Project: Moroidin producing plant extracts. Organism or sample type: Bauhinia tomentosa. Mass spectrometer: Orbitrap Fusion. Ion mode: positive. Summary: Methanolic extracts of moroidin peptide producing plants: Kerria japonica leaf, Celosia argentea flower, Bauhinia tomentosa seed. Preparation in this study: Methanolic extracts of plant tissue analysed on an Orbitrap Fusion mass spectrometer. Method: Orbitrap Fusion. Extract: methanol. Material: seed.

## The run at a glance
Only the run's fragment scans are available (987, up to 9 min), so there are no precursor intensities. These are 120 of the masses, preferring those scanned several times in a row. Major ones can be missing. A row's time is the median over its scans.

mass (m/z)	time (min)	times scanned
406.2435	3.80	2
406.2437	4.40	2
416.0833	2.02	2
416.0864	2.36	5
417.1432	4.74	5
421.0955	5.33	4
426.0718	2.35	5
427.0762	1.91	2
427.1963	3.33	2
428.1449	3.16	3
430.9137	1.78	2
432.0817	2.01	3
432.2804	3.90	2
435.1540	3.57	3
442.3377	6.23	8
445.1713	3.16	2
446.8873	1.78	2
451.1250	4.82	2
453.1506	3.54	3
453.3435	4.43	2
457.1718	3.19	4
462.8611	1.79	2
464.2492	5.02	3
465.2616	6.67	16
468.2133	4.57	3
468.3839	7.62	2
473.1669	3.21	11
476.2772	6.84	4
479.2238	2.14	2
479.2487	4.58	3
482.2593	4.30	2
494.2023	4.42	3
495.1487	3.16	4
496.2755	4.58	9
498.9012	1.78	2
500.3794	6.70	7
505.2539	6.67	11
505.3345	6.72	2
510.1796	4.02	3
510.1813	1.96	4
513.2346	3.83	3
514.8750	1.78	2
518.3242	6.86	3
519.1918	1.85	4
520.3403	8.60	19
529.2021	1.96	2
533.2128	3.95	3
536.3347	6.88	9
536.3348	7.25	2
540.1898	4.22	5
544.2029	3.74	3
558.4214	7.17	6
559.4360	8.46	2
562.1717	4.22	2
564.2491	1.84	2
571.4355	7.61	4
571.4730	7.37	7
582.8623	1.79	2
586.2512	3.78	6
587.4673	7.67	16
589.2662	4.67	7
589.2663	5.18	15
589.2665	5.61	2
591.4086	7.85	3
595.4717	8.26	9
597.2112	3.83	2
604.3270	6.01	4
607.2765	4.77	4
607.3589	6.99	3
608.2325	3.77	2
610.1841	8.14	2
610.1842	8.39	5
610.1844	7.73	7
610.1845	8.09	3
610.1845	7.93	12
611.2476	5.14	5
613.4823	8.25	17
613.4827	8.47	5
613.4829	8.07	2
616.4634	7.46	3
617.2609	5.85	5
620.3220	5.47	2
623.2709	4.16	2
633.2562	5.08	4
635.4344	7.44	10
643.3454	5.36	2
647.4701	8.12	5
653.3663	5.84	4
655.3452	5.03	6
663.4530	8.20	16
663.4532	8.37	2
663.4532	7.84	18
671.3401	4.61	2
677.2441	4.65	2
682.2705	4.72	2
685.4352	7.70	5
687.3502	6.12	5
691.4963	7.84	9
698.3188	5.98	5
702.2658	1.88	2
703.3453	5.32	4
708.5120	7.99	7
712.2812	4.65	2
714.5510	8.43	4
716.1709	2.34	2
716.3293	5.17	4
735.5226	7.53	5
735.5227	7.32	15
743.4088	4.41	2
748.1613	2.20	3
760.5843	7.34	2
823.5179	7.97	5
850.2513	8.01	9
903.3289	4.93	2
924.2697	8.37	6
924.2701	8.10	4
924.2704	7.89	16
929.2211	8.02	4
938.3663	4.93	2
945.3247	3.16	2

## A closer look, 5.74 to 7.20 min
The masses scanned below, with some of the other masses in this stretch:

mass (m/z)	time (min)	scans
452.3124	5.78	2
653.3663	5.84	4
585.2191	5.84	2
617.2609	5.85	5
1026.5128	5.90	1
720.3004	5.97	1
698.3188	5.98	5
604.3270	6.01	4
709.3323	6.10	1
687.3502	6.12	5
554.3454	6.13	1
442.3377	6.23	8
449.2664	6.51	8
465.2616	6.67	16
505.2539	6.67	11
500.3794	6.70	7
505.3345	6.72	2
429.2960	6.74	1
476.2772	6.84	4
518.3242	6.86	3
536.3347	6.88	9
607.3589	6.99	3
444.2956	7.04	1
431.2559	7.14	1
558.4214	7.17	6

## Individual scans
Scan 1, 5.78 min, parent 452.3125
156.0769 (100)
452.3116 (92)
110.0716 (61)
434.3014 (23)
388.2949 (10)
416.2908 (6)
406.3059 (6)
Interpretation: Ion C24H42N3O5+, likely [M+H]+ of C24H41N3O5; structure open. (p = 0.91).
Structure candidates for C24H41N3O5 [M+H]+, most likely first: 12% O=C(CCCCCCCC1OC1CCCCCCCCO)NC(Cc1cnc[nH]1)C(=O)O (in silico) | 5% O=C(O)CCCCCCCCCCCCCCCCC(=O)NC(Cc1cnc[nH]1)C(=O)O (in silico) | 83% not listed
Peak formulas, by exact mass: 110.0716: C5H8N3+ | 156.0769: C6H10N3O2+ | 406.3059: C23H40N3O3+ | 416.2908: C24H38N3O3+ | 434.3014: C24H40N3O4+ | 452.3116: precursor

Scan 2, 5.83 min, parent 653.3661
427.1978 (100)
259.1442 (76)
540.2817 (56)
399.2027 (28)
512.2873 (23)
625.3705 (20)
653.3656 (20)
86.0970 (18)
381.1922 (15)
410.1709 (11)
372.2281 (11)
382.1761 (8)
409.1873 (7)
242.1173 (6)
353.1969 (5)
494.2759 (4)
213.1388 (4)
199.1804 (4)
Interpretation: Best ion formula, uncertain: C34H49N6O7+. (p = 0.51).
Peak formulas, by exact mass: 86.0970: C5H12N+ | 199.1804: C11H23N2O+ | 213.1388: C14H17N2+ | 242.1173: C15H16NO2+ | 259.1442: C15H19N2O2+ | 372.2281: C21H30N3O3+ | 382.1761: C21H24N3O4+ | 399.2027: C21H27N4O4+ | 409.1873: C22H25N4O4+ | 410.1709: C22H24N3O5+ | 427.1978: C22H27N4O5+ | 494.2759: C27H36N5O4+ | 512.2873: C27H38N5O5+ | 540.2817: C28H38N5O6+ | 625.3705: C33H49N6O6+ | 653.3656: precursor

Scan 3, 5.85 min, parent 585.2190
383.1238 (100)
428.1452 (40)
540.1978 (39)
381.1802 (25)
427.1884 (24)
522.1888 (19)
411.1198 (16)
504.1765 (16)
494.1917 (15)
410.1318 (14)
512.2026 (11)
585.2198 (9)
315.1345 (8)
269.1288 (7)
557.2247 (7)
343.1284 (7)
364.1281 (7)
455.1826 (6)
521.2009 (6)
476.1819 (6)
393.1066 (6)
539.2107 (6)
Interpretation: Neutral losses: CH3NO to 540.1978. Formula candidates: C28H33N4O10+, score 0.20. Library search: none.

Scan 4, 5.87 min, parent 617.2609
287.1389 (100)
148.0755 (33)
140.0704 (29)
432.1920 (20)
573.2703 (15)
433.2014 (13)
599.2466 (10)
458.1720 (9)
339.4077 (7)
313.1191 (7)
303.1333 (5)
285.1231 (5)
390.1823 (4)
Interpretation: Ion C33H37N4O8+, likely [M+H]+ of C33H36N4O8; structure open. (p = 0.93). Likely class: Tetrapyrroles and derivatives.
Peak formulas, by exact mass: 140.0704: C7H10NO2+ | 148.0755: C9H10NO+ | 285.1231: C16H17N2O3+ | 287.1389: C16H19N2O3+ | 303.1333: C16H19N2O4+ | 313.1191: C17H17N2O4+ | 390.1823: C23H24N3O3+ | 432.1920: C25H26N3O4+ | 458.1720: C26H24N3O5+ | 573.2703: C32H37N4O6+

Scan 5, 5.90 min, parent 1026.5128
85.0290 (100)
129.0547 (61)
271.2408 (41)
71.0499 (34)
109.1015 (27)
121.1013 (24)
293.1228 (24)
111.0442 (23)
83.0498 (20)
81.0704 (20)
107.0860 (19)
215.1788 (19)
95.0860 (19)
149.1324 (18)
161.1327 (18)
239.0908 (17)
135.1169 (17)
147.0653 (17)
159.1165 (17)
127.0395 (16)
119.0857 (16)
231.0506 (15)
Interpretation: [M+NH4]+ of C47H76O23; a weak lead is C=CC(C)(CCC=C(C)CCC=C(C)CCC=C(C)COC1OC(COC(=O)CC(=O)O)C(OC2OC(C)C(O)C(O)C2O)C(O)C1O)OC1OC(CO)C(OC2OC(C)C(O)C(O)C2O)C(O)C1O or something close to it. (p = 0.52). Likely class: Prenol lipids.
Structure candidates for C47H76O23 [M+NH4]+, most likely first: 40% C=CC(C)(CCC=C(C)CCC=C(C)CCC=C(C)COC1OC(COC(=O)CC(=O)O)C(OC2OC(C)C(O)C(O)C2O)C(O)C1O)OC1OC(CO)C(OC2OC(C)C(O)C(O)C2O)C(O)C1O | 14% Nicotianoside IV, C=CC(C)(CCC=C(C)CCC=C(C)CCC=C(C)COC1OC(CO)C(OC2OC(C)C(O)C(O)C2O)C(O)C1O)OC1OC(COC(=O)CC(=O)O)C(OC2OC(C)C(O)C(O)C2O)C(O)C1O | 46% not listed
Peak formulas, by exact mass: 71.0499: C4H7O+ | 81.0704: C6H9+ | 83.0498: C5H7O+ | 85.0290: C4H5O2+ | 95.0860: C7H11+ | 107.0860: C8H11+ | 109.1015: C8H13+ | 111.0442: C6H7O2+ | 119.0857: C9H11+ | 121.1013: C9H13+ | 127.0395: C6H7O3+ | 129.0547: C6H9O3+ | 135.1169: C10H15+ | 147.0653: C6H11O4+ | 149.1324: C11H17+ | 159.1165: C12H15+ | 161.1327: C12H17+ | 215.1788: C16H23+ | 231.0506: C9H11O7+ | 239.0908: C12H15O5+ | 293.1228: C12H21O8+

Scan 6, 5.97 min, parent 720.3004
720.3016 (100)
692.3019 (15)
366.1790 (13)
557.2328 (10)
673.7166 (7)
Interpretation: Ion C38H43N5NaO8+, likely [M+Na]+ of C38H43N5O8; structure open. Another ion of the same compound would help confirm this. (p = 0.85).
Peak formulas, by exact mass: 366.1790: C19H25N3NaO3+ | 720.3016: precursor

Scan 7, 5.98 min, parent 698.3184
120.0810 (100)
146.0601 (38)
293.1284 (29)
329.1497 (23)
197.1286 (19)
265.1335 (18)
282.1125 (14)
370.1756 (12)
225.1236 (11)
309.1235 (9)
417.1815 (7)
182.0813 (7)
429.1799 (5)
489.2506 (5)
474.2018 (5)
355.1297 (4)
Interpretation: Appears at about the same time as scan 6, and together they fit one molecule, C38H43N5O8, as [M+Na]+ there and [M+H]+ here. The ion is then C38H44N5O8+.
Peak formulas, by exact mass: 120.0810: C8H10N+ | 146.0601: C9H8NO+ | 182.0813: C9H12NO3+ | 197.1286: C10H17N2O2+ | 225.1236: C11H17N2O3+ | 265.1335: C17H17N2O+ | 282.1125: C17H16NO3+ | 293.1284: C18H17N2O2+ | 309.1235: C18H17N2O3+ | 329.1497: C18H21N2O4+ | 355.1297: C19H19N2O5+ | 370.1756: C20H24N3O4+ | 417.1815: C25H25N2O4+ | 474.2018: C27H28N3O5+ | 489.2506: C28H33N4O4+

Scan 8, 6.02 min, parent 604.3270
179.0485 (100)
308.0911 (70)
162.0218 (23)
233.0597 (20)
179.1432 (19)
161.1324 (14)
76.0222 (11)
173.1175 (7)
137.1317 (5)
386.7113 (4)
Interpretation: Best ion formula, uncertain: C28H50N3O9S+. (p = 0.69). Likely class: Carboxylic acids and derivatives.
Peak formulas, by exact mass: 76.0222: C2H6NS+ | 137.1317: C10H17+ | 161.1324: C12H17+ | 162.0218: C5H8NO3S+ | 173.1175: C9H17O3+ | 179.1432: C12H19O+

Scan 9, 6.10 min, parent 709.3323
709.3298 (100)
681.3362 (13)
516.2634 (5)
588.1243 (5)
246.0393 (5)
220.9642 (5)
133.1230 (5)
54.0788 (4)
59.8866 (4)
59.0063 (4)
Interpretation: Ion C37H46N6NaO7+, likely [M+Na]+ of C37H46N6O7; structure open. (p = 0.93). Likely class: Carboxylic acids and derivatives. Another ion of the same compound would help confirm this.
Peak formulas, by exact mass: 133.1230: C7H17O2+ | 681.3362: C36H46N6NaO6+ | 709.3298: precursor

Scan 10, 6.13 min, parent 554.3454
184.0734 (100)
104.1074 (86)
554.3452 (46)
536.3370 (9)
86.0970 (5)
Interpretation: A weak lead: PC 18:0;O, C26H52NO9P, [M+H]+. (p = 0.92).
Peak formulas, by exact mass: 86.0970: C5H12N+ | 104.1074: C5H14NO+ | 184.0734: C5H15NO4P+ | 554.3452: precursor

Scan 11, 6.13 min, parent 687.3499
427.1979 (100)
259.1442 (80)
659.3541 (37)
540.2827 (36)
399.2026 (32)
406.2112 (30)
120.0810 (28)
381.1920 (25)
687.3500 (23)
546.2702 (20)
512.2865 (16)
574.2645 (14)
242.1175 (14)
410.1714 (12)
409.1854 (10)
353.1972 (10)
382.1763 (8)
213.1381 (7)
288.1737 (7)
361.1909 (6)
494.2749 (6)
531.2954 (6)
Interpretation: Comes out with scan 9, and the two masses fit one molecule, C37H46N6O7, as [M+Na]+ there and [M+H]+ here. That would make the ion C37H47N6O7+.
Peak formulas, by exact mass: 120.0810: C8H10N+ | 213.1381: C14H17N2+ | 242.1175: C15H16NO2+ | 259.1442: C15H19N2O2+ | 361.1909: C23H25N2O2+ | 382.1763: C21H24N3O4+ | 399.2026: C21H27N4O4+ | 410.1714: C22H24N3O5+ | 427.1979: C22H27N4O5+ | 512.2865: C27H38N5O5+ | 531.2954: C31H39N4O4+ | 540.2827: C28H38N5O6+ | 546.2702: C30H36N5O5+ | 659.3541: C36H47N6O6+ | 687.3500: precursor

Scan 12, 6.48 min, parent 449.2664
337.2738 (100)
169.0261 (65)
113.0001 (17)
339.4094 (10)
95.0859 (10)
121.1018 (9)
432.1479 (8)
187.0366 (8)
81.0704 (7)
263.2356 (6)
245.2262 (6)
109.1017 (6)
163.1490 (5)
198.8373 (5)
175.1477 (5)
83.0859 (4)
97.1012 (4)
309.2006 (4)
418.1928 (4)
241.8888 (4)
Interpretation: [M+H]+ of C22H41O7P; a weak lead is CCCCCC=CCC=CCCCCCCCC(=O)OCC(O)COP(=O)(O)OC or something close to it. (p = 0.51). Likely class: Glycerophospholipids.
Structure candidates for C22H41O7P [M+H]+, most likely first: 46% CCCCCC=CCC=CCCCCCCCC(=O)OCC(O)COP(=O)(O)OC | 6% CCCCCC=CCC=CCCCCCCCC(=O)OC(CO)COP(=O)(O)OC (in silico) | 48% not listed
Peak formulas, by exact mass: 81.0704: C6H9+ | 83.0859: C6H11+ | 95.0859: C7H11+ | 97.1012: C7H13+ | 109.1017: C8H13+ | 113.0001: CH6O4P+ | 121.1018: C9H13+ | 163.1490: C12H19+ | 169.0261: C4H10O5P+ | 175.1477: C13H19+ | 187.0366: C4H12O6P+ | 245.2262: C18H29+ | 337.2738: C21H37O3+

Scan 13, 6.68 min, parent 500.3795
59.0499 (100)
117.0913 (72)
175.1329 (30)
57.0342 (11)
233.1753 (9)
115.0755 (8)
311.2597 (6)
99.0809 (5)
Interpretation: Likely PPG (8), CC(O)COC(C)COC(C)COC(C)COC(C)COC(C)COC(C)COC(C)CO (C24H50O9, [M+NH4]+). (p = 0.72). Likely class: Organooxygen compounds.
Structure candidates for C24H50O9 [M+NH4]+, most likely first: 72% PPG (8), CC(O)COC(C)COC(C)COC(C)COC(C)COC(C)COC(C)COC(C)CO | 6% CC(O)COC(C)COC(C)COC(C)COCC(C)OCC(C)OCC(C)OCC(C)O | 22% not listed
Peak formulas, by exact mass: 57.0342: C3H5O+ | 59.0499: C3H7O+ | 99.0809: C6H11O+ | 115.0755: C6H11O2+ | 117.0913: C6H13O2+ | 175.1329: C9H19O3+ | 233.1753: C12H25O4+

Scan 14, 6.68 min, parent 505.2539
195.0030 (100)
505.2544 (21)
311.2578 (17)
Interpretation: Ion C22H43NaO9P+, likely [M+Na]+ of C22H43O9P; structure open. (p = 0.97). Likely class: Glycerophospholipids.
Peak formulas, by exact mass: 195.0030: C3H9NaO6P+ | 311.2578: C19H35O3+ | 505.2544: precursor

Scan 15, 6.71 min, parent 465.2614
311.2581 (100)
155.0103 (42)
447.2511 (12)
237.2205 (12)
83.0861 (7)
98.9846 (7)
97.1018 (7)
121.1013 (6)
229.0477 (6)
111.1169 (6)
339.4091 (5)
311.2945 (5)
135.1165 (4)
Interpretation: A weak lead: LPG 16:1, C22H43O9P, [M+H-H2O]+. (p = 0.60).
Peak formulas, by exact mass: 83.0861: C6H11+ | 97.1018: C7H13+ | 98.9846: H4O4P+ | 111.1169: C8H15+ | 121.1013: C9H13+ | 135.1165: C10H15+ | 155.0103: C3H8O5P+ | 229.0477: C6H14O7P+ | 311.2581: C19H35O3+ | 311.2945: C20H39O2+ | 447.2511: C22H40O7P+

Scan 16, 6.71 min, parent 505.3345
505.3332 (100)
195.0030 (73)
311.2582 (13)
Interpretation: Elutes with scan 13, and the two masses fit one molecule, C24H50O9, as [M+NH4]+ there and [M+Na]+ here. So this ion is probably C24H50NaO9+.

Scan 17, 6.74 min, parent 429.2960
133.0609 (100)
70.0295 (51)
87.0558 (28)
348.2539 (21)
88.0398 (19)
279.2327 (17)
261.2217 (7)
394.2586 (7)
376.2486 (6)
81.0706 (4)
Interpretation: Best ion formula, uncertain: C22H41N2O6+. (p = 0.87).
Peak formulas, by exact mass: 70.0295: C3H4NO+ | 81.0706: C6H9+ | 87.0558: C3H7N2O+ | 88.0398: C3H6NO2+ | 133.0609: C4H9N2O3+ | 261.2217: C18H29O+ | 279.2327: C18H31O2+ | 348.2539: C21H34NO3+ | 376.2486: C22H34NO4+ | 394.2586: C22H36NO5+

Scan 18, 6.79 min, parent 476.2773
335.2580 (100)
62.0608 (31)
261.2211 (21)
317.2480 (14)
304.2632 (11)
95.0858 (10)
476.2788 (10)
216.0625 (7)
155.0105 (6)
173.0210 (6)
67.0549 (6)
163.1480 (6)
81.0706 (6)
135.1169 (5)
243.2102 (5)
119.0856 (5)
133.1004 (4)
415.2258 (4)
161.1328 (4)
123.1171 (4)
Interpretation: LPE 18:3, C23H42NO7P, [M+H]+; lysophosphatidylethanolamine by its class-specific fragments.
Peak formulas, by exact mass: 62.0608: C2H8NO+ | 67.0549: C5H7+ | 81.0706: C6H9+ | 95.0858: C7H11+ | 119.0856: C9H11+ | 123.1171: C9H15+ | 133.1004: C10H13+ | 135.1169: C10H15+ | 155.0105: C3H8O5P+ | 161.1328: C12H17+ | 163.1480: C12H19+ | 173.0210: C3H10O6P+ | 216.0625: C5H15NO6P+ | 243.2102: C18H27+ | 261.2211: C18H29O+ | 304.2632: C20H34NO+ | 317.2480: C21H33O2+ | 335.2580: C21H35O3+ | 415.2258: C21H36O6P+ | 476.2788: precursor

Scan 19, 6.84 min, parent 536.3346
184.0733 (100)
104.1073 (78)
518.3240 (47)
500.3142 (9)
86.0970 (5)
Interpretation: A weak lead: LPC 18:2;O, C26H50NO8P, [M+H]+. (p = 0.95).
Peak formulas, by exact mass: 86.0970: C5H12N+ | 104.1073: C5H14NO+ | 184.0733: C5H15NO4P+ | 500.3142: C26H47NO6P+ | 518.3240: C26H49NO7P+

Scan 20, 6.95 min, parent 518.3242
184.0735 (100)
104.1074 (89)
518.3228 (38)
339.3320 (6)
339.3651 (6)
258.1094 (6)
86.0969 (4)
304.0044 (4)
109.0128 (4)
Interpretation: Comes out with scan 19, and the two masses fit one molecule, C26H50NO8P, as [M+H]+ there and [M+H-H2O]+ here. Going by this scan only: LPC 18:3, C26H48NO7P, [M+H]+; lysophosphatidylcholine by its class-specific fragments.
Peak formulas, by exact mass: 86.0969: C5H12N+ | 104.1074: C5H14NO+ | 184.0735: C5H15NO4P+ | 258.1094: C8H21NO6P+ | 518.3228: precursor

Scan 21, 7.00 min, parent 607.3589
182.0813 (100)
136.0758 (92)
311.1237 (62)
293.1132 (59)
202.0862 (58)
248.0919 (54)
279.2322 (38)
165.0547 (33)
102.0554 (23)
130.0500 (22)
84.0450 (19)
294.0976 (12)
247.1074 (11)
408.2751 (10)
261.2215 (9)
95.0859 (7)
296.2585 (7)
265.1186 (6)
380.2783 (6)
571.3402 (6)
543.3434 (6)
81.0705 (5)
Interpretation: Ion C32H51N2O9+, likely [M+H]+ of C32H50N2O9; structure open. (p = 0.98). Likely class: Carboxylic acids and derivatives.
Structure candidates for C32H50N2O9 [M+H]+, most likely first: 15% O=C(O)CCCCCCCCCCCCCCCCC(=O)NC(CCC(=O)NC(Cc1ccc(O)cc1)C(=O)O)C(=O)O (in silico) | 85% not listed
Peak formulas, by exact mass: 81.0705: C6H9+ | 84.0450: C4H6NO+ | 95.0859: C7H11+ | 102.0554: C4H8NO2+ | 130.0500: C5H8NO3+ | 136.0758: C8H10NO+ | 165.0547: C9H9O3+ | 182.0813: C9H12NO3+ | 202.0862: C12H12NO2+ | 247.1074: C13H15N2O3+ | 248.0919: C13H14NO4+ | 261.2215: C18H29O+ | 265.1186: C13H17N2O4+ | 279.2322: C18H31O2+ | 293.1132: C14H17N2O5+ | 294.0976: C14H16NO6+ | 296.2585: C18H34NO2+ | 311.1237: C14H19N2O6+ | 408.2751: C23H38NO5+ | 543.3434: C31H47N2O6+ | 571.3402: C32H47N2O7+

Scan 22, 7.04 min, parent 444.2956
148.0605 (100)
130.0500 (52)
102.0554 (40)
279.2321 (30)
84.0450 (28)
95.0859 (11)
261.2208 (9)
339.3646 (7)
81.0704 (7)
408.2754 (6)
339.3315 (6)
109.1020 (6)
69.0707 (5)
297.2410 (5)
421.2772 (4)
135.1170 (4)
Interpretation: [M+H]+ of C23H41NO7; a weak lead is 2-(17-carboxyheptadecanoylamino)pentanedioic acid, O=C(O)CCCCCCCCCCCCCCCCC(=O)NC(CCC(=O)O)C(=O)O or something close to it. (p = 0.52). Likely class: Carboxylic acids and derivatives.
Structure candidates for C23H41NO7 [M+H]+, most likely first: 17% 2-(17-carboxyheptadecanoylamino)pentanedioic acid, O=C(O)CCCCCCCCCCCCCCCCC(=O)NC(CCC(=O)O)C(=O)O | 5% O=C(O)CCC(NC(=O)CCCCCCCC1OC1CCCCCCCCO)C(=O)O (in silico) | 4% CCCCCCC(O)CC1OC1CCCCCCCC(=O)NC(CCC(=O)O)C(=O)O (in silico) | 74% not listed
Peak formulas, by exact mass: 69.0707: C5H9+ | 81.0704: C6H9+ | 84.0450: C4H6NO+ | 95.0859: C7H11+ | 102.0554: C4H8NO2+ | 109.1020: C8H13+ | 130.0500: C5H8NO3+ | 135.1170: C10H15+ | 148.0605: C5H10NO4+ | 261.2208: C18H29O+ | 279.2321: C18H31O2+ | 408.2754: C23H38NO5+

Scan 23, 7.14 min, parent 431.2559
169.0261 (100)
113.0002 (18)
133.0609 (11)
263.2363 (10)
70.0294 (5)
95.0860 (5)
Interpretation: Best ion formula, uncertain: C22H40O6P+. Another ion of the same compound would help confirm this. (p = 0.90).
Peak formulas, by exact mass: 95.0860: C7H11+ | 113.0002: CH6O4P+ | 169.0261: C4H10O5P+ | 263.2363: C18H31O+

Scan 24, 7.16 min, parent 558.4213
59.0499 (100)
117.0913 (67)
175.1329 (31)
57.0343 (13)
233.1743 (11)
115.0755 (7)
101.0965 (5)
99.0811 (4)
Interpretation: C27H56O10, seen as [M+NH4]+; assigned to PPG (9), CC(O)COC(C)COC(C)COC(C)COC(C)COC(C)COC(C)COC(C)COC(C)CO. (p = 0.95). Likely class: Organooxygen compounds.
Structure candidates for C27H56O10 [M+NH4]+, most likely first: 95% PPG (9), CC(O)COC(C)COC(C)COC(C)COC(C)COC(C)COC(C)COC(C)COC(C)CO | 5% not listed
Peak formulas, by exact mass: 57.0343: C3H5O+ | 59.0499: C3H7O+ | 99.0811: C6H11O+ | 101.0965: C6H13O+ | 115.0755: C6H11O2+ | 117.0913: C6H13O2+ | 175.1329: C9H19O3+ | 233.1743: C12H25O4+

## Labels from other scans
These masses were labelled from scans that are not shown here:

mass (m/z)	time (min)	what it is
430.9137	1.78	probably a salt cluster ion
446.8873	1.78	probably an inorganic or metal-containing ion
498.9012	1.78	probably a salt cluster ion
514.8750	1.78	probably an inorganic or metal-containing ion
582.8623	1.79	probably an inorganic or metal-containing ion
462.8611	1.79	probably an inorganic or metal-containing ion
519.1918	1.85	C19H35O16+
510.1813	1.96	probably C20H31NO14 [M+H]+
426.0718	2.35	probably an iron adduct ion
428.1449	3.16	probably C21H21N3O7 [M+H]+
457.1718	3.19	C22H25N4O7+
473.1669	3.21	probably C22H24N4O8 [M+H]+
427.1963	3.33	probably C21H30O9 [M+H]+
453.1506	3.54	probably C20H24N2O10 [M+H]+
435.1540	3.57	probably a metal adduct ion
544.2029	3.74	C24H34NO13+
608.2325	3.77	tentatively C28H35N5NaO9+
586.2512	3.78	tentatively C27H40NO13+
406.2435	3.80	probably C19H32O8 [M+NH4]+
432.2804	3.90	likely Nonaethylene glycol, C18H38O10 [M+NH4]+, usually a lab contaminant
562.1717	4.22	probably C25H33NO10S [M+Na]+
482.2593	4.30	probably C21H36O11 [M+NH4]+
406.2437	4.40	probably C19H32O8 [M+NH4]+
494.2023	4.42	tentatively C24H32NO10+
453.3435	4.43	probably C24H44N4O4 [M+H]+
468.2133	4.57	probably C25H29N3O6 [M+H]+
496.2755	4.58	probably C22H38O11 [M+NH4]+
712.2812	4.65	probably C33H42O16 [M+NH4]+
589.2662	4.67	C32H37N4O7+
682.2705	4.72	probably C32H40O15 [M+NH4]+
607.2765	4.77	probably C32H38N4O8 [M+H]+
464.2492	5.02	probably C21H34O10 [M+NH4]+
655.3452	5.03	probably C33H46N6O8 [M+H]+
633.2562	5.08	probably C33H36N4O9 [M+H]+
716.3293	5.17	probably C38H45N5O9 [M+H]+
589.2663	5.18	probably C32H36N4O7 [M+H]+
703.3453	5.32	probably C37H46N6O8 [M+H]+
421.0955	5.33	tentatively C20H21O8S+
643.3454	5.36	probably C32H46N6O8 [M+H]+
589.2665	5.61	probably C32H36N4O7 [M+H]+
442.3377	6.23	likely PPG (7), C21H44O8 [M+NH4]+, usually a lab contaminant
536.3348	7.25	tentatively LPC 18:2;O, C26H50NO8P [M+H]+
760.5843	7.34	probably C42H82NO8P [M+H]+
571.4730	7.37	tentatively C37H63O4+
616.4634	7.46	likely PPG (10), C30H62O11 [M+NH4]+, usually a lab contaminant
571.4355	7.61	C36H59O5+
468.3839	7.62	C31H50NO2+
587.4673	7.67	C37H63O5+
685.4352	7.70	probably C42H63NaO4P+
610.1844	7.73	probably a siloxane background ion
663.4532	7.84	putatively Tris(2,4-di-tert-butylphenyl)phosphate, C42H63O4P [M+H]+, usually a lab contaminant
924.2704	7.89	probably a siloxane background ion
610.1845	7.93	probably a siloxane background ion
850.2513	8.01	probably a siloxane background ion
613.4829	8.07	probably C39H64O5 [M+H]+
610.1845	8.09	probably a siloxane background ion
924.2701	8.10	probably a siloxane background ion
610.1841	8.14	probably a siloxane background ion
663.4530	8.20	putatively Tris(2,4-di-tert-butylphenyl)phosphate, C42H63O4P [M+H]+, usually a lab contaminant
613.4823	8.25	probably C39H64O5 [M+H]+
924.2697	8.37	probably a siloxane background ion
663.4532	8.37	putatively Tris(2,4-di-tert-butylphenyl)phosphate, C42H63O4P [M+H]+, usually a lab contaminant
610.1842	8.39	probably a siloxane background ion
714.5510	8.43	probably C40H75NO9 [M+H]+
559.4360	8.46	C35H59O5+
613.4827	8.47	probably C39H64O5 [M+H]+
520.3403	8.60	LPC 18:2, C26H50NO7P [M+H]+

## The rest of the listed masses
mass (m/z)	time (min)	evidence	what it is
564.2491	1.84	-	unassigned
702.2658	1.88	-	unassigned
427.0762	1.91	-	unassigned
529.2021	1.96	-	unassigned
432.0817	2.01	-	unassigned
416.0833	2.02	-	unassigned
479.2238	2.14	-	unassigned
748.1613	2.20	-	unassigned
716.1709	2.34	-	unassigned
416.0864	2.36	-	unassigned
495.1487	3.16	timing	probably [M+Na]+ of the molecule that gives 473.1669 (C22H24N4O8)
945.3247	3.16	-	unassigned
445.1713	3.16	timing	probably [M+NH4]+ of the molecule that gives 428.1449 (C21H21N3O7)
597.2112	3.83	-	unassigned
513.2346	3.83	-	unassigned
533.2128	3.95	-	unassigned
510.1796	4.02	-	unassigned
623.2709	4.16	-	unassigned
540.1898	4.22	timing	probably [M+H]+ of the molecule that gives 562.1717 (C25H33NO10S)
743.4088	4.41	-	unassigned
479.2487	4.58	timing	probably [M+H]+ of the molecule that gives 496.2755 (C22H38O11)
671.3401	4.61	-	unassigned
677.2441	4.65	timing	probably [M+H-H2O]+ of the molecule that gives 712.2812 (C33H42O16)
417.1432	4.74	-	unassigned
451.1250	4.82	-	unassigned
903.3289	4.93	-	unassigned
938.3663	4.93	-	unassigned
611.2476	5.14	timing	probably [M+Na]+ of the molecule that gives 589.2663 (C32H36N4O7)
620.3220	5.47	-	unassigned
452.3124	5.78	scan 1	probably C24H41N3O5 [M+H]+
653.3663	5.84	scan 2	tentatively C34H49N6O7+
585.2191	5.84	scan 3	unassigned
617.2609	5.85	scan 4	probably C33H36N4O8 [M+H]+
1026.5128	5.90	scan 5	tentatively C=CC(C)(CCC=C(C)CCC=C(C)CCC=C(C)COC1OC(COC(=O)CC(=O)O)C(OC2OC(C)C(O)C(O)C2O)C(O)C1O)OC1OC(CO)C(OC2OC(C)C(O)C(O)C2O)C(O)C1O or an isomer, C47H76O23 [M+NH4]+
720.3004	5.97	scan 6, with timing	probably [M+Na]+ of the molecule that gives 698.3188 (C38H43N5O8)
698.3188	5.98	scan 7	probably C38H43N5O8 [M+H]+
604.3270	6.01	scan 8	tentatively C28H50N3O9S+
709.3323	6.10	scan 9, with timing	probably [M+Na]+ of the molecule that gives 687.3502 (C37H46N6O7)
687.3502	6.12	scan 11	probably C37H46N6O7 [M+H]+
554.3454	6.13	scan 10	tentatively PC 18:0;O, C26H52NO9P [M+H]+
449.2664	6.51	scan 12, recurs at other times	tentatively CCCCCC=CCC=CCCCCCCCC(=O)OCC(O)COP(=O)(O)OC or an isomer, C22H41O7P [M+H]+ (perhaps background, or a peak's tail)
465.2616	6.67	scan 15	tentatively LPG 16:1, C22H43O9P [M+H-H2O]+
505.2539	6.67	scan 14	probably C22H43O9P [M+Na]+
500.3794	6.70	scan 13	likely PPG (8), C24H50O9 [M+NH4]+, usually a lab contaminant
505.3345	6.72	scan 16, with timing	probably [M+Na]+ of the molecule that gives 500.3794 (likely PPG (8)), usually a lab contaminant
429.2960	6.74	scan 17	tentatively C22H41N2O6+
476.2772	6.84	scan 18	LPE 18:3, C23H42NO7P [M+H]+
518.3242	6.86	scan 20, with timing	LPC 18:3, C26H48NO7P [M+H]+, though it may just be [M+H-H2O]+ of the molecule that gives 536.3347 (tentatively LPC 18:2;O)
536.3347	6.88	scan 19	tentatively LPC 18:2;O, C26H50NO8P [M+H]+
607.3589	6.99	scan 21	probably C32H50N2O9 [M+H]+
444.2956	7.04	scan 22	tentatively 2-(17-carboxyheptadecanoylamino)pentanedioic acid or an isomer, C23H41NO7 [M+H]+
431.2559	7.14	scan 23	tentatively C22H40O6P+
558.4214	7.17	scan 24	PPG (9), C27H56O10 [M+NH4]+, usually a lab contaminant
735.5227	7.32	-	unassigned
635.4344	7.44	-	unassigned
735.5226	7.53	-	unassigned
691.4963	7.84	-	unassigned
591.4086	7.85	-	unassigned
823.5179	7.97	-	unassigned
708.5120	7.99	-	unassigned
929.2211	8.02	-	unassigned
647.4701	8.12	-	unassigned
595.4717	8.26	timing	probably [M+H-H2O]+ of the molecule that gives 613.4823 (C39H64O5)

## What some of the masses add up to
- At 3.16 min, 2 masses probably come from one molecule, C21H21N3O7: 428.1449 [M+H]+ and 445.1713 [M+NH4]+.
- At 3.21 min, 2 masses probably come from one molecule, C22H24N4O8: 473.1669 [M+H]+ and 495.1487 [M+Na]+.
- At 4.22 min, 2 masses probably come from one molecule, C25H33NO10S: 562.1717 [M+Na]+ and 540.1898 [M+H]+.
- At 4.58 min, 2 masses probably come from one molecule, C22H38O11: 496.2755 [M+NH4]+ and 479.2487 [M+H]+.
- At 4.65 min, 2 masses probably come from one molecule, C33H42O16: 712.2812 [M+NH4]+ and 677.2441 [M+H-H2O]+.
- At 5.18 min, 2 masses probably come from one molecule, C32H36N4O7: 589.2663 [M+H]+ and 611.2476 [M+Na]+.
- At 5.98 min, 2 masses probably come from one molecule, C38H43N5O8: 698.3188 [M+H]+ and 720.3004 [M+Na]+.
- At 6.12 min, 2 masses probably come from one molecule, C37H46N6O7: 687.3502 [M+H]+ and 709.3323 [M+Na]+.
- At 6.70 min, 2 masses probably come from one molecule, likely PPG (8) (C24H50O9), usually a lab contaminant: 500.3794 [M+NH4]+ and 505.3345 [M+Na]+.
- At 8.25 min, 2 masses probably come from one molecule, C39H64O5: 613.4823 [M+H]+ and 595.4717 [M+H-H2O]+.